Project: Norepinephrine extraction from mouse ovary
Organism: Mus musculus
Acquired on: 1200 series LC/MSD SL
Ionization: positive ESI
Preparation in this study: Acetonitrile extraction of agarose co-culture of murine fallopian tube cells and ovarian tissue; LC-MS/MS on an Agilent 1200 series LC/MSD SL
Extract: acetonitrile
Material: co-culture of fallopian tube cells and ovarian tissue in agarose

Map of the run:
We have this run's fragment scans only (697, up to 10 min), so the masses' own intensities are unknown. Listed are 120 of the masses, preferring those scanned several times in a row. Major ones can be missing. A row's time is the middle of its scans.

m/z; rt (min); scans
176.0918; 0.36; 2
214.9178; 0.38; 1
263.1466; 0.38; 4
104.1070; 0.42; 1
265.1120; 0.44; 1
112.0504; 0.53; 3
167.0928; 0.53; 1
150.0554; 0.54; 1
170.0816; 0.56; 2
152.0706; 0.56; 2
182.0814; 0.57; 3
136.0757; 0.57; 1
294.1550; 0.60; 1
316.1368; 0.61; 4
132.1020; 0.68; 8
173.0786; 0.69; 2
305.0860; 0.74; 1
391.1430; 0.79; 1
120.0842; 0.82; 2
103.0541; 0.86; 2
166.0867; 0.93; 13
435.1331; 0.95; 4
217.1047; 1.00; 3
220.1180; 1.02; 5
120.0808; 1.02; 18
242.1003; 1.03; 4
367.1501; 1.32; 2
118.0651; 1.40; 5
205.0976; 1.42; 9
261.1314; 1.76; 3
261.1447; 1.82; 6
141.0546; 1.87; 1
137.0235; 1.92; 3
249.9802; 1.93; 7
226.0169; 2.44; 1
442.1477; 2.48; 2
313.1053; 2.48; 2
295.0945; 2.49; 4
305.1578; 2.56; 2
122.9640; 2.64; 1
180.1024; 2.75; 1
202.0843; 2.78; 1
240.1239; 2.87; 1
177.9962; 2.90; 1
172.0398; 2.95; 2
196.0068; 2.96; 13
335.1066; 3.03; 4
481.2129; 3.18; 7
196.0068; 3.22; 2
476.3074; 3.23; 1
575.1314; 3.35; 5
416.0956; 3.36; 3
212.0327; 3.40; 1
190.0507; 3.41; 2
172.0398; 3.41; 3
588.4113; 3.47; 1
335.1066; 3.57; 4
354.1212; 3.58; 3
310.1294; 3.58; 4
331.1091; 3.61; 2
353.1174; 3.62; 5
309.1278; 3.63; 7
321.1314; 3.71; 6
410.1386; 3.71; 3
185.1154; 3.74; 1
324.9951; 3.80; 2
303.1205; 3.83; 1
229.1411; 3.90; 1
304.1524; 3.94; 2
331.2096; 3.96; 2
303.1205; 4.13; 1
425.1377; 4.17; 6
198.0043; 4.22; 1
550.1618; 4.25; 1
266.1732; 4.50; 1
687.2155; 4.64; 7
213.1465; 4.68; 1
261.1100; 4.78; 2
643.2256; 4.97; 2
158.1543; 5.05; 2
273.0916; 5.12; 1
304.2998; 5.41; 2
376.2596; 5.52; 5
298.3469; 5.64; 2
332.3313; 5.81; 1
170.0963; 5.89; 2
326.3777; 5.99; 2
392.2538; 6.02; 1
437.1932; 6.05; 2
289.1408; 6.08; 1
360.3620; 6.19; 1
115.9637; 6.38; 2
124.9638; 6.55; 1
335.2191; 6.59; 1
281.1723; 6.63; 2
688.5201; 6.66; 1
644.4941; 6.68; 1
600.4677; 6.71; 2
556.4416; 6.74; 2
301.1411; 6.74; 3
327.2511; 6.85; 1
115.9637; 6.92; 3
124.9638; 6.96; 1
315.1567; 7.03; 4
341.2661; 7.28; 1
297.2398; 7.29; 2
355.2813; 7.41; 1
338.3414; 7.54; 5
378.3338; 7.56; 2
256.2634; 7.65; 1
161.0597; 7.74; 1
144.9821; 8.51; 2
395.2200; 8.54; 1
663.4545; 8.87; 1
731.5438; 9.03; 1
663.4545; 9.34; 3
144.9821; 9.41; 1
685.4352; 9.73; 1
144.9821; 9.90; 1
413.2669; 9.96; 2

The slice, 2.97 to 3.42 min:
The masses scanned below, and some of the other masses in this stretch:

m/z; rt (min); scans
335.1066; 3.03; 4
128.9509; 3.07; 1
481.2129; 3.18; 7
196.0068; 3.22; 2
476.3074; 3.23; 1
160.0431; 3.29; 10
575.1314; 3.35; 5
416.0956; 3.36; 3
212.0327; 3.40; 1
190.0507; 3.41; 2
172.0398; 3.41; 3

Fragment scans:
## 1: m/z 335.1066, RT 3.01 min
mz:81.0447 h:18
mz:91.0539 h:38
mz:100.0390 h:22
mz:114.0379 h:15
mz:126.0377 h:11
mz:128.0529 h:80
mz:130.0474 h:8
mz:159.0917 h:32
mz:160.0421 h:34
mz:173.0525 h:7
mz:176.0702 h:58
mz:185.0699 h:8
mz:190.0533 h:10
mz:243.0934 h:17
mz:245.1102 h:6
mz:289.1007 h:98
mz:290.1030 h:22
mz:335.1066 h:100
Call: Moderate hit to Penicillin G, O=C(O)C1N2C(=O)C(NC(=O)Cc3ccccc3)C2SC1(C)C; C16H18N2O4S as [M+H]+. The formula is firmer than the structure. Class: Carboxylic acids and derivatives.
Peak formulas, by exact mass:
335.1066 C16H19N2O4S+ precursor
289.1007 C15H17N2O2S+
176.0702 C10H10NO2+
160.0421 C6H10NO2S+
159.0917 C10H11N2+
128.0529 C6H10NS+
114.0379 C5H8NS+
91.0539 C7H7+
81.0447 C4H5N2+

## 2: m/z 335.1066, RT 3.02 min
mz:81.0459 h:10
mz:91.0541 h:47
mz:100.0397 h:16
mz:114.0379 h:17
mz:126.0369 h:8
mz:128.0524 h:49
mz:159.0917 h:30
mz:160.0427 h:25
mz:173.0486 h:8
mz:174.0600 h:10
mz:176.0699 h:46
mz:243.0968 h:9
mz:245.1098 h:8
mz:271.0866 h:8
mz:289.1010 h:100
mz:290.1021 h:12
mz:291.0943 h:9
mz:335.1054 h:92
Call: Level 3: C16H18N2O4S | [M+H]+ | Penicillin G or isomer | C1(=O)C(NC(=O)Cc2ccccc2)C2SC(C)(C)C(C(=O)O)N12.
Peak formulas, by exact mass:
335.1054 C16H19N2O4S+ precursor
289.1010 C15H17N2O2S+
176.0699 C10H10NO2+
160.0427 C6H10NO2S+
159.0917 C10H11N2+
128.0524 C6H10NS+
114.0379 C5H8NS+
91.0541 C7H7+

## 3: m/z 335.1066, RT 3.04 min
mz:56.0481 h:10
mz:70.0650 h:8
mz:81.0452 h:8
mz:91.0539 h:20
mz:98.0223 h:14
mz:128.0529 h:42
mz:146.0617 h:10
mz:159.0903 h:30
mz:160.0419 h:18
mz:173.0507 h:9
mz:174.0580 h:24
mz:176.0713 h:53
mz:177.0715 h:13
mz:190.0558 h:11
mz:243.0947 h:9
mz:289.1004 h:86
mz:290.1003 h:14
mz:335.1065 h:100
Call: Level 3: C16H18N2O4S | [M+H]+ | Penicillin G or isomer | CC1(C)SC2C(NC(=O)Cc3ccccc3)C(=O)N2C1C(=O)O. Belongs to Carboxylic acids and derivatives.
Peak formulas, by exact mass:
335.1065 C16H19N2O4S+ precursor
289.1004 C15H17N2O2S+
243.0947 C14H15N2S+
176.0713 C10H10NO2+
174.0580 C7H12NO2S+
160.0419 C6H10NO2S+
159.0903 C10H11N2+
128.0529 C6H10NS+

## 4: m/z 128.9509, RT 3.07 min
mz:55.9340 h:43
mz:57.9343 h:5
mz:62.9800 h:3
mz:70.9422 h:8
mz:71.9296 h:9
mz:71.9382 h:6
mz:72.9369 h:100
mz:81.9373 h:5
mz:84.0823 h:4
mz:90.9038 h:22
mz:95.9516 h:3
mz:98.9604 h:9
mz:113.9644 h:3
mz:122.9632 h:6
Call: Reads as inorganic or metal-containing ion.

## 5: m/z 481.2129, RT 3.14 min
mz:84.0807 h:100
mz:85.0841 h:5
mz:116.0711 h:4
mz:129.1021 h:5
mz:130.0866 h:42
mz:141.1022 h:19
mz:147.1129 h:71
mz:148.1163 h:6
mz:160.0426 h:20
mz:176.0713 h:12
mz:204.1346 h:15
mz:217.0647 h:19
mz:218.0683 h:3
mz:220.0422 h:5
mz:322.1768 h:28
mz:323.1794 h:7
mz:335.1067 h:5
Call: Tentatively penicilloyl polylysine, CC1(C)SC(C(NC(=O)Cc2ccccc2)C(=O)NCCCCC(N)C(=O)O)NC1C(=O)O (C22H32N4O6S, [M+H]+). Likely class: Carboxylic acids and derivatives.
Peak formulas, by exact mass:
335.1067 C16H19N2O4S+
220.0422 C11H10NO2S+
204.1346 C8H18N3O3+
176.0713 C10H10NO2+
160.0426 C6H10NO2S+
147.1129 C6H15N2O2+
141.1022 C7H13N2O+
130.0866 C6H12NO2+
129.1021 C6H13N2O+
84.0807 C5H10N+
Chance of each structure for C22H32N4O6S [M+H]+:
penicilloyl polylysine, CC1(C)SC(C(NC(=O)Cc2ccccc2)C(=O)NCCCCC(N)C(=O)O)NC1C(=O)O: 52%
other: 48%

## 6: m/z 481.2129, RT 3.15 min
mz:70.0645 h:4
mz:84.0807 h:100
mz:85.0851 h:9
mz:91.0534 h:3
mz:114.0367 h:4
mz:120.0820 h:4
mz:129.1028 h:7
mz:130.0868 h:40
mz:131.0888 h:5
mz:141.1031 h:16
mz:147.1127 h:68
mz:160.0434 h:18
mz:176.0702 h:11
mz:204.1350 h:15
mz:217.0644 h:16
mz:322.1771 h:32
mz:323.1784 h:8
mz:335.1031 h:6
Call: Tentatively penicilloyl polylysine, CC1(C)SC(C(NC(=O)Cc2ccccc2)C(=O)NCCCCC(N)C(=O)O)NC1C(=O)O (C22H32N4O6S, [M+H]+). Likely class: Carboxylic acids and derivatives.
Peak formulas, by exact mass:
176.0702 C10H10NO2+
160.0434 C6H10NO2S+
147.1127 C6H15N2O2+
130.0868 C6H12NO2+
129.1028 C6H13N2O+
84.0807 C5H10N+
Chance of each structure for C22H32N4O6S [M+H]+:
penicilloyl polylysine, CC1(C)SC(C(NC(=O)Cc2ccccc2)C(=O)NCCCCC(N)C(=O)O)NC1C(=O)O: 52%
other: 48%

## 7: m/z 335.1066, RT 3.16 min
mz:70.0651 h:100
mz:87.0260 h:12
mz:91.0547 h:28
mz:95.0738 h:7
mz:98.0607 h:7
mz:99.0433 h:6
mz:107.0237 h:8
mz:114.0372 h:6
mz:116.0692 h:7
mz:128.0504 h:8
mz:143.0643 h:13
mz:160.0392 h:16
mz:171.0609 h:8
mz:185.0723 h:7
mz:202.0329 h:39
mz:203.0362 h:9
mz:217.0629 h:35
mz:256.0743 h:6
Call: Likely Penicillin G, CC1(C)SC2C(NC(=O)Cc3ccccc3)C(=O)N2C1C(=O)O or a close isomer (C16H18N2O4S, [M+H]+).
Peak formulas, by exact mass:
217.0629 C8H13N2O3S+
202.0329 C11H8NOS+
160.0392 C9H6NO2+
143.0643 C6H11N2S+
114.0372 C5H8NS+
107.0237 C5H3N2O+
99.0433 C5H7O2+
98.0607 C5H8NO+
91.0547 C7H7+
87.0260 C4H7S+
70.0651 C4H8N+
Chance of each structure for C16H18N2O4S [M+H]+:
Penicillin G, CC1(C)SC2C(NC(=O)Cc3ccccc3)C(=O)N2C1C(=O)O: 41%
CC(C)(S)C1C(=O)OC2C(NC(=O)Cc3ccccc3)C(=O)N21: 11%
benzylpenicillenic acid, CC(C)(S)C(NC=C1N=C(Cc2ccccc2)OC1=O)C(=O)O: 8%
CC1(C)SC2(NC(=O)Cc3ccccc3)CC(=O)N2C1C(=O)O: 5%
benzylpenillic acid, CC1(C)SC2C(C(=O)O)N=C(Cc3ccccc3)N2C1C(=O)O: 4%
other: 31%

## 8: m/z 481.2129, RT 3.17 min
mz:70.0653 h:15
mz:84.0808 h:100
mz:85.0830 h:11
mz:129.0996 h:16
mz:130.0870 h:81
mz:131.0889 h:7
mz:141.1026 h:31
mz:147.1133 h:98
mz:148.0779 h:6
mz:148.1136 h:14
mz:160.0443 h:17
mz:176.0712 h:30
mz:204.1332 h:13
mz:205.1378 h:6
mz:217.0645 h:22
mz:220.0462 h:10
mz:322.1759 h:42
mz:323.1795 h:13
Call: Tentatively penicilloyl polylysine, CC1(C)SC(C(NC(=O)Cc2ccccc2)C(=O)NCCCCC(N)C(=O)O)NC1C(=O)O (C22H32N4O6S, [M+H]+).
Peak formulas, by exact mass:
322.1759 C16H24N3O4+
220.0462 C10H8N2O4+•
204.1332 C8H18N3O3+
176.0712 C10H10NO2+
148.0779 C6H14NOS+
147.1133 C6H15N2O2+
141.1026 C7H13N2O+
130.0870 C6H12NO2+
84.0808 C5H10N+
70.0653 C4H8N+
Chance of each structure for C22H32N4O6S [M+H]+:
penicilloyl polylysine, CC1(C)SC(C(NC(=O)Cc2ccccc2)C(=O)NCCCCC(N)C(=O)O)NC1C(=O)O: 51%
other: 49%

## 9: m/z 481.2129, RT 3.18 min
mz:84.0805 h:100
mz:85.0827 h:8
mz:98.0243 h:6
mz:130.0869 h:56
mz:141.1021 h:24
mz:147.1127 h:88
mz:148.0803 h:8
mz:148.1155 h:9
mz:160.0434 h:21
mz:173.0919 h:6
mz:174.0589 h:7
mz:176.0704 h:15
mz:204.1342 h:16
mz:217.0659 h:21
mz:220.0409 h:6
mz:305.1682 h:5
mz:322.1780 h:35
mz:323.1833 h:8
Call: Tentatively penicilloyl polylysine, CC1(C)SC(C(NC(=O)Cc2ccccc2)C(=O)NCCCCC(N)C(=O)O)NC1C(=O)O (C22H32N4O6S, [M+H]+). Likely class: Carboxylic acids and derivatives.
Peak formulas, by exact mass:
204.1342 C8H18N3O3+
176.0704 C10H10NO2+
174.0589 C7H12NO2S+
173.0919 C7H13N2O3+
160.0434 C6H10NO2S+
147.1127 C6H15N2O2+
141.1021 C7H13N2O+
130.0869 C6H12NO2+
98.0243 C4H4NO2+
84.0805 C5H10N+
Chance of each structure for C22H32N4O6S [M+H]+:
penicilloyl polylysine, CC1(C)SC(C(NC(=O)Cc2ccccc2)C(=O)NCCCCC(N)C(=O)O)NC1C(=O)O: 51%
other: 49%

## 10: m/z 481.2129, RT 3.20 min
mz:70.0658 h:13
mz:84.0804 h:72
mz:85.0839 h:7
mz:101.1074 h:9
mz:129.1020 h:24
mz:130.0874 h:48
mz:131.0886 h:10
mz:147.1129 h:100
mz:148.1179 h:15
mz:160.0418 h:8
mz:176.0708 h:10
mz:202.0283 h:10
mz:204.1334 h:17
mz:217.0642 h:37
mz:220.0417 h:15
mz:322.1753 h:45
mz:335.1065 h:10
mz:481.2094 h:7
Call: Tentatively penicilloyl polylysine, CC1(C)SC(C(NC(=O)Cc2ccccc2)C(=O)NCCCCC(N)C(=O)O)NC1C(=O)O (C22H32N4O6S, [M+H]+). Likely class: Carboxylic acids and derivatives.
Peak formulas, by exact mass:
481.2094 C22H33N4O6S+ precursor
335.1065 C16H19N2O4S+
322.1753 C16H24N3O4+
220.0417 C11H10NO2S+
204.1334 C8H18N3O3+
176.0708 C10H10NO2+
160.0418 C6H10NO2S+
147.1129 C6H15N2O2+
129.1020 C6H13N2O+
101.1074 C5H13N2+
84.0804 C5H10N+
70.0658 C4H8N+
Chance of each structure for C22H32N4O6S [M+H]+:
penicilloyl polylysine, CC1(C)SC(C(NC(=O)Cc2ccccc2)C(=O)NCCCCC(N)C(=O)O)NC1C(=O)O: 51%
other: 49%

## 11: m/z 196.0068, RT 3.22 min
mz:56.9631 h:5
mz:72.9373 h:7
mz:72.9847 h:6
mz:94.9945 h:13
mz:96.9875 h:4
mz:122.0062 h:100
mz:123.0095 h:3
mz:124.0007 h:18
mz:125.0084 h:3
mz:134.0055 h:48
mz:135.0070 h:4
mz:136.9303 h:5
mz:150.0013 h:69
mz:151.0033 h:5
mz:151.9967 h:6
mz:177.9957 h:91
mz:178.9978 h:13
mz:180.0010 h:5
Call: Likely formula C8H5NO3S ([M+H]+, ion C8H6NO3S+).
Peak formulas, by exact mass:
150.0013 C7H4NOS+
134.0055 C7H4NS+
122.0062 C6H4NS+
94.9945 C5H3S+

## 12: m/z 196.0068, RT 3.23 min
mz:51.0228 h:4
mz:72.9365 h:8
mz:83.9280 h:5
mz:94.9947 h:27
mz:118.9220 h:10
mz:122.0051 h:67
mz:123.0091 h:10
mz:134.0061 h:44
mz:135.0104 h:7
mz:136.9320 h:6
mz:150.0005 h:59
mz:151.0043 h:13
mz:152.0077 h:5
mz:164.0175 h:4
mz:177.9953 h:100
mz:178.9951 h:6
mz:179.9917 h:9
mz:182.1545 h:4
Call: Likely formula C8H5NO3S ([M+H]+, ion C8H6NO3S+).
Peak formulas, by exact mass:
150.0005 C7H4NOS+
134.0061 C7H4NS+
122.0051 C6H4NS+
94.9947 C5H3S+
51.0228 C4H3+

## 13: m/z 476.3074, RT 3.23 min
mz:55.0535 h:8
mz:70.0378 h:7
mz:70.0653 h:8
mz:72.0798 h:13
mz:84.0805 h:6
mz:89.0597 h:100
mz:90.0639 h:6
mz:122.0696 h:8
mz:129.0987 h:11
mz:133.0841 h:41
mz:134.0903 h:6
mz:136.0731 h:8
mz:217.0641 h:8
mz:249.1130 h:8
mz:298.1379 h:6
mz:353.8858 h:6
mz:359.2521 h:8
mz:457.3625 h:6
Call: [M+NH4]+ of C20H42O11, probably decaethylene glycol, OCCOCCOCCOCCOCCOCCOCCOCCOCCOCCO.
Peak formulas, by exact mass:
249.1130 C14H17O4+
89.0597 C4H9O2+ (piece *CCOCCO)
55.0535 C4H7+
Chance of each structure for C20H42O11 [M+NH4]+:
decaethylene glycol, OCCOCCOCCOCCOCCOCCOCCOCCOCCOCCO: 78%
other: 22%

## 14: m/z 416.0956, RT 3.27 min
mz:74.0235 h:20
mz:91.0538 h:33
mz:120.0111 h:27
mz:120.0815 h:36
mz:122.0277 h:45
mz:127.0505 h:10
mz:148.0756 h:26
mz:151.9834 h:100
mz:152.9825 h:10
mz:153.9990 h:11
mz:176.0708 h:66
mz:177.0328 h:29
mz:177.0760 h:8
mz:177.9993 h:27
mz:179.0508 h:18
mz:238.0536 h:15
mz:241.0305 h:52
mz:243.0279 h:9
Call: Likely formula C16H21N3O6S2 ([M+H]+, ion C16H22N3O6S2+).
Peak formulas, by exact mass:
238.0536 C11H12NO3S+
179.0508 C8H9N3S+•
177.9993 C5H8NO2S2+
176.0708 C10H10NO2+
153.9990 C3H8NO2S2+
151.9834 C3H6NO2S2+
148.0756 C9H10NO+
127.0505 C5H7N2O2+
122.0277 C3H8NO2S+
120.0815 C8H10N+
120.0111 C3H6NO2S+
91.0538 C7H7+
74.0235 C2H4NO2+
Chance of each structure for C16H21N3O6S2 [M+H]+:
NC(CSSCC(NC(=O)CNC(=O)Cc1ccccc1)C(=O)O)C(=O)O (in silico): 22%
other: 78%

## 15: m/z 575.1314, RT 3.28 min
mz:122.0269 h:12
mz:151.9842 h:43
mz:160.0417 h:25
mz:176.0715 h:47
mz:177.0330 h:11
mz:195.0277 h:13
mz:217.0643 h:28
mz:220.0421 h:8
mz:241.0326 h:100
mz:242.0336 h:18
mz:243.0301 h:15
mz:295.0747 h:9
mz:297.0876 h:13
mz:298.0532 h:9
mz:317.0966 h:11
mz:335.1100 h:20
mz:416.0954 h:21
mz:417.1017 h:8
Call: Likely CC1(C)SC(C(NC(=O)Cc2ccccc2)C(=O)NC(CSSCC(N)C(=O)O)C(=O)O)NC1C(=O)O or a close isomer (C22H30N4O8S3, [M+H]+). Likely class: Carboxylic acids and derivatives.
Peak formulas, by exact mass:
220.0421 C11H10NO2S+
195.0277 C9H7O5+
176.0715 C10H10NO2+
160.0417 C6H10NO2S+
151.9842 C3H6NO2S2+
122.0269 C3H8NO2S+

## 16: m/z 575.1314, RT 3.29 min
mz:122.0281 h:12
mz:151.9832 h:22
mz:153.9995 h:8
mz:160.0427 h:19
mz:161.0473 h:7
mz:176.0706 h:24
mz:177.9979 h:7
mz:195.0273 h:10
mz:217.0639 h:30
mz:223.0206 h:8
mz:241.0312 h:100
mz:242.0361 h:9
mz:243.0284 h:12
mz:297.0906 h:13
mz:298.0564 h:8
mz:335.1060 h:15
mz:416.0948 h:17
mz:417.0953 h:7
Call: Likely CC1(C)SC(C(NC(=O)Cc2ccccc2)C(=O)NC(CSSCC(N)C(=O)O)C(=O)O)NC1C(=O)O or a close isomer (C22H30N4O8S3, [M+H]+). Likely class: Carboxylic acids and derivatives.
Peak formulas, by exact mass:
176.0706 C10H10NO2+
160.0427 C6H10NO2S+
153.9995 C3H8NO2S2+

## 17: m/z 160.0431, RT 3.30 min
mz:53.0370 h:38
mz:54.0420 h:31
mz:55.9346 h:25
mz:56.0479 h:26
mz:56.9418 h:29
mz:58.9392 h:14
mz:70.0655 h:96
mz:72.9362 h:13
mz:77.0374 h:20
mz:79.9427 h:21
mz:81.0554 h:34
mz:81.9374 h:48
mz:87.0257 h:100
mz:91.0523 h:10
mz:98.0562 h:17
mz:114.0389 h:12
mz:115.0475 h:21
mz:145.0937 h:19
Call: Ion formula probably C6H10NO2S+. Some main peaks are unassigned, so the spectrum may be mixed.

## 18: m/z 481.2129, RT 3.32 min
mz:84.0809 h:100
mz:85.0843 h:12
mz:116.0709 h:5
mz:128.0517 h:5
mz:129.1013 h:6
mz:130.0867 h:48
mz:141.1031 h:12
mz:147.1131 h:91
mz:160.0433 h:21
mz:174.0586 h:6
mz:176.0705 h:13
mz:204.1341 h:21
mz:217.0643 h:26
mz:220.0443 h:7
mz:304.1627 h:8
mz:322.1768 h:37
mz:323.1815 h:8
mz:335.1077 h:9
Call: Tentatively penicilloyl polylysine, CC1(C)SC(C(NC(=O)Cc2ccccc2)C(=O)NCCCCC(N)C(=O)O)NC1C(=O)O (C22H32N4O6S, [M+H]+). Likely class: Carboxylic acids and derivatives.
Peak formulas, by exact mass:
204.1341 C8H18N3O3+
176.0705 C10H10NO2+
174.0586 C7H12NO2S+
160.0433 C6H10NO2S+
147.1131 C6H15N2O2+
130.0867 C6H12NO2+
129.1013 C6H13N2O+
128.0517 C6H10NS+
116.0709 C5H10NO2+
84.0809 C5H10N+
Chance of each structure for C22H32N4O6S [M+H]+:
penicilloyl polylysine, CC1(C)SC(C(NC(=O)Cc2ccccc2)C(=O)NCCCCC(N)C(=O)O)NC1C(=O)O: 52%
other: 48%

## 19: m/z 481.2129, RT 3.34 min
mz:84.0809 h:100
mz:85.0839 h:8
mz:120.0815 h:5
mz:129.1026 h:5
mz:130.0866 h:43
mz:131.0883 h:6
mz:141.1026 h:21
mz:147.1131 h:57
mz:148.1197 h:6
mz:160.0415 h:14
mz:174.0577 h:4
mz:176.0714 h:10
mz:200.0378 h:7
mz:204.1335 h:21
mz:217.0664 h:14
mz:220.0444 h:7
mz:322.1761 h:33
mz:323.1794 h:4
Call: Tentatively penicilloyl polylysine, CC1(C)SC(C(NC(=O)Cc2ccccc2)C(=O)NCCCCC(N)C(=O)O)NC1C(=O)O (C22H32N4O6S, [M+H]+). Likely class: Carboxylic acids and derivatives.
Peak formulas, by exact mass:
322.1761 C16H24N3O4+
204.1335 C8H18N3O3+
200.0378 C8H10NO3S+
176.0714 C10H10NO2+
174.0577 C7H12NO2S+
160.0415 C6H10NO2S+
147.1131 C6H15N2O2+
141.1026 C7H13N2O+
130.0866 C6H12NO2+
129.1026 C6H13N2O+
120.0815 C8H10N+
84.0809 C5H10N+
Chance of each structure for C22H32N4O6S [M+H]+:
penicilloyl polylysine, CC1(C)SC(C(NC(=O)Cc2ccccc2)C(=O)NCCCCC(N)C(=O)O)NC1C(=O)O: 52%
other: 48%

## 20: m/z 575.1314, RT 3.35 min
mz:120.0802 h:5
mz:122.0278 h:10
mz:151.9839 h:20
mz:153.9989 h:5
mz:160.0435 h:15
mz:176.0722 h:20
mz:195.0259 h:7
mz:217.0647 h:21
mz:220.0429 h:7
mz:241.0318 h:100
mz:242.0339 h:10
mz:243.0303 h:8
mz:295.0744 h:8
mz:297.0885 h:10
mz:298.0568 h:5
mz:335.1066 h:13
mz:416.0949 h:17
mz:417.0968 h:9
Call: Likely CC1(C)SC(C(NC(=O)Cc2ccccc2)C(=O)NC(CSSCC(N)C(=O)O)C(=O)O)NC1C(=O)O or a close isomer (C22H30N4O8S3, [M+H]+). Likely class: Carboxylic acids and derivatives.
Peak formulas, by exact mass:
220.0429 C11H10NO2S+
160.0435 C6H10NO2S+
151.9839 C3H6NO2S2+
122.0278 C3H8NO2S+
120.0802 C8H10N+

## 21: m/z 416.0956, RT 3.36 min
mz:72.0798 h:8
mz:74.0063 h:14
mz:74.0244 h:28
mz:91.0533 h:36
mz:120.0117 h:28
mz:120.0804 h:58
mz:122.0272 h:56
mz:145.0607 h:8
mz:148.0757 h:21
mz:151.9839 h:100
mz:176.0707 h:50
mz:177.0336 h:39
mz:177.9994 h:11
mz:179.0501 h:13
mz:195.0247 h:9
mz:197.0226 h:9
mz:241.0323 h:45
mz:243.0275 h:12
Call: Likely formula C16H21N3O6S2 ([M+H]+, ion C16H22N3O6S2+). Likely class: Carboxylic acids and derivatives.
Peak formulas, by exact mass:
179.0501 C13H7O+
177.9994 C5H8NO2S2+
176.0707 C10H10NO2+
151.9839 C3H6NO2S2+
148.0757 C9H10NO+
145.0607 C5H9N2O3+
122.0272 C3H8NO2S+
120.0804 C8H10N+
120.0117 C3H6NO2S+
91.0533 C7H7+
74.0244 C2H4NO2+
74.0063 C2H4NS+
72.0798 C4H10N+
Chance of each structure for C16H21N3O6S2 [M+H]+:
NC(CSSCC(NC(=O)CNC(=O)Cc1ccccc1)C(=O)O)C(=O)O (in silico): 22%
other: 78%

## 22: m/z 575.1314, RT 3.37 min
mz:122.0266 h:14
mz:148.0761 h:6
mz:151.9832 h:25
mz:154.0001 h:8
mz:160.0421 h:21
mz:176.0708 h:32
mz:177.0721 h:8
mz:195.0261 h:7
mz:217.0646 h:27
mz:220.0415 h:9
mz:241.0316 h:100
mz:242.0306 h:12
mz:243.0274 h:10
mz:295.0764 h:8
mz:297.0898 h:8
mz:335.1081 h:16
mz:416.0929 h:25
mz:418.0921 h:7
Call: Likely CC1(C)SC(C(NC(=O)Cc2ccccc2)C(=O)NC(CSSCC(N)C(=O)O)C(=O)O)NC1C(=O)O or a close isomer (C22H30N4O8S3, [M+H]+). Likely class: Carboxylic acids and derivatives.
Peak formulas, by exact mass:
220.0415 C11H10NO2S+
176.0708 C10H10NO2+
160.0421 C6H10NO2S+
148.0761 C9H10NO+
122.0266 C3H8NO2S+

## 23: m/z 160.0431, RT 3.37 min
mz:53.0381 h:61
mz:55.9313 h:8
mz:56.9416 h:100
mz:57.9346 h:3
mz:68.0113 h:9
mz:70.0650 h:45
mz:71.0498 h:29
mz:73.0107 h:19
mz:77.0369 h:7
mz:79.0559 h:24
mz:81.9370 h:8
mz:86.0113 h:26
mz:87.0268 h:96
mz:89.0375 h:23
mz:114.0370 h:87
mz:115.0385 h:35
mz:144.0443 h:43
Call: Ion formula probably C6H10NO2S+.
Peak formulas, by exact mass:
114.0370 C5H8NS+
87.0268 C4H7S+
73.0107 C3H5S+
71.0498 C4H7O+
70.0650 C4H8N+
53.0381 C4H5+
Chance of each structure for C6H9NO2S [M+H]+:
5,5-dimethyl-4H-1,3-thiazole-4-carboxylic acid, CC1(C)SC=NC1C(=O)O: 18%
CC1N=C(C(=O)O)SC1C (in silico): 3%
other: 79%

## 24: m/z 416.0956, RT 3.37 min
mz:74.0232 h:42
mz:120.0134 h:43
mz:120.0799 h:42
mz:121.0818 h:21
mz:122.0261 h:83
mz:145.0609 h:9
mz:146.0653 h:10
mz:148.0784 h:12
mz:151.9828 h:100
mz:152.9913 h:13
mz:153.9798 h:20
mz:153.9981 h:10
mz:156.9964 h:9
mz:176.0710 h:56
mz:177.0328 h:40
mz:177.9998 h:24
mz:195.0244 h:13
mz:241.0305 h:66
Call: Likely formula C16H21N3O6S2 ([M+H]+, ion C16H22N3O6S2+). Likely class: Carboxylic acids and derivatives.
Peak formulas, by exact mass:
195.0244 C5H11N2O2S2+
177.9998 C5H8NO2S2+
176.0710 C10H10NO2+
153.9981 C3H8NO2S2+
153.9798 C2H4NO5S+
151.9828 C3H6NO2S2+
148.0784 C6H14NOS+
145.0609 C5H9N2O3+
122.0261 C3H8NO2S+
120.0799 C8H10N+
74.0232 C2H4NO2+
Chance of each structure for C16H21N3O6S2 [M+H]+:
NC(CSSCC(NC(=O)CNC(=O)Cc1ccccc1)C(=O)O)C(=O)O (in silico): 22%
other: 78%

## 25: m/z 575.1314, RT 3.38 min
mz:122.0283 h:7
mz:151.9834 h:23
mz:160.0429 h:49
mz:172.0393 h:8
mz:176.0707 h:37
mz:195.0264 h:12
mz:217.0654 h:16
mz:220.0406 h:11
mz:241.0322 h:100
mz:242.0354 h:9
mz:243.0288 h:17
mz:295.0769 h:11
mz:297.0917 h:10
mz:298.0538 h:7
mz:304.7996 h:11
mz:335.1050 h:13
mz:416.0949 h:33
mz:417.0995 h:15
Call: Likely CC1(C)SC(C(NC(=O)Cc2ccccc2)C(=O)NC(CSSCC(N)C(=O)O)C(=O)O)NC1C(=O)O or a close isomer (C22H30N4O8S3, [M+H]+). Likely class: Carboxylic acids and derivatives.
Peak formulas, by exact mass:
176.0707 C10H10NO2+
160.0429 C6H10NO2S+

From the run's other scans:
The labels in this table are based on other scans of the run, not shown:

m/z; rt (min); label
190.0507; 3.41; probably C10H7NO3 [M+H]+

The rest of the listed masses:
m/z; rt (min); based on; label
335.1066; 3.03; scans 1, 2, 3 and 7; likely Penicillin G or an isomer, C16H18N2O4S [M+H]+
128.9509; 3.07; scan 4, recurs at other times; probably an inorganic or metal-containing ion (perhaps background, or a peak's tail)
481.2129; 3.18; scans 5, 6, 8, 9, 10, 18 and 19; tentatively penicilloyl polylysine, C22H32N4O6S [M+H]+
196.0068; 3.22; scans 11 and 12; probably C8H5NO3S [M+H]+
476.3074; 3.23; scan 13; likely decaethylene glycol, C20H42O11 [M+NH4]+, usually a lab contaminant
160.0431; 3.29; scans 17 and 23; tentatively C6H10NO2S+ (the spectrum may be mixed)
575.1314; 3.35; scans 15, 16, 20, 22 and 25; likely CC1(C)SC(C(NC(=O)Cc2ccccc2)C(=O)NC(CSSCC(N)C(=O)O)C(=O)O)NC1C(=O)O or an isomer, C22H30N4O8S3 [M+H]+
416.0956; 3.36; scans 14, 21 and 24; probably C16H21N3O6S2 [M+H]+
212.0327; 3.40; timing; probably [M+Na]+ of the molecule that gives 190.0507 (C10H7NO3)
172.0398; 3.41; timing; probably [M+H-H2O]+ of the molecule that gives 190.0507 (C10H7NO3)

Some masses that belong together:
- At 3.41 min, 3 masses probably come from one molecule, C10H7NO3: 190.0507 [M+H]+, 212.0327 [M+Na]+ and 172.0398 [M+H-H2O]+.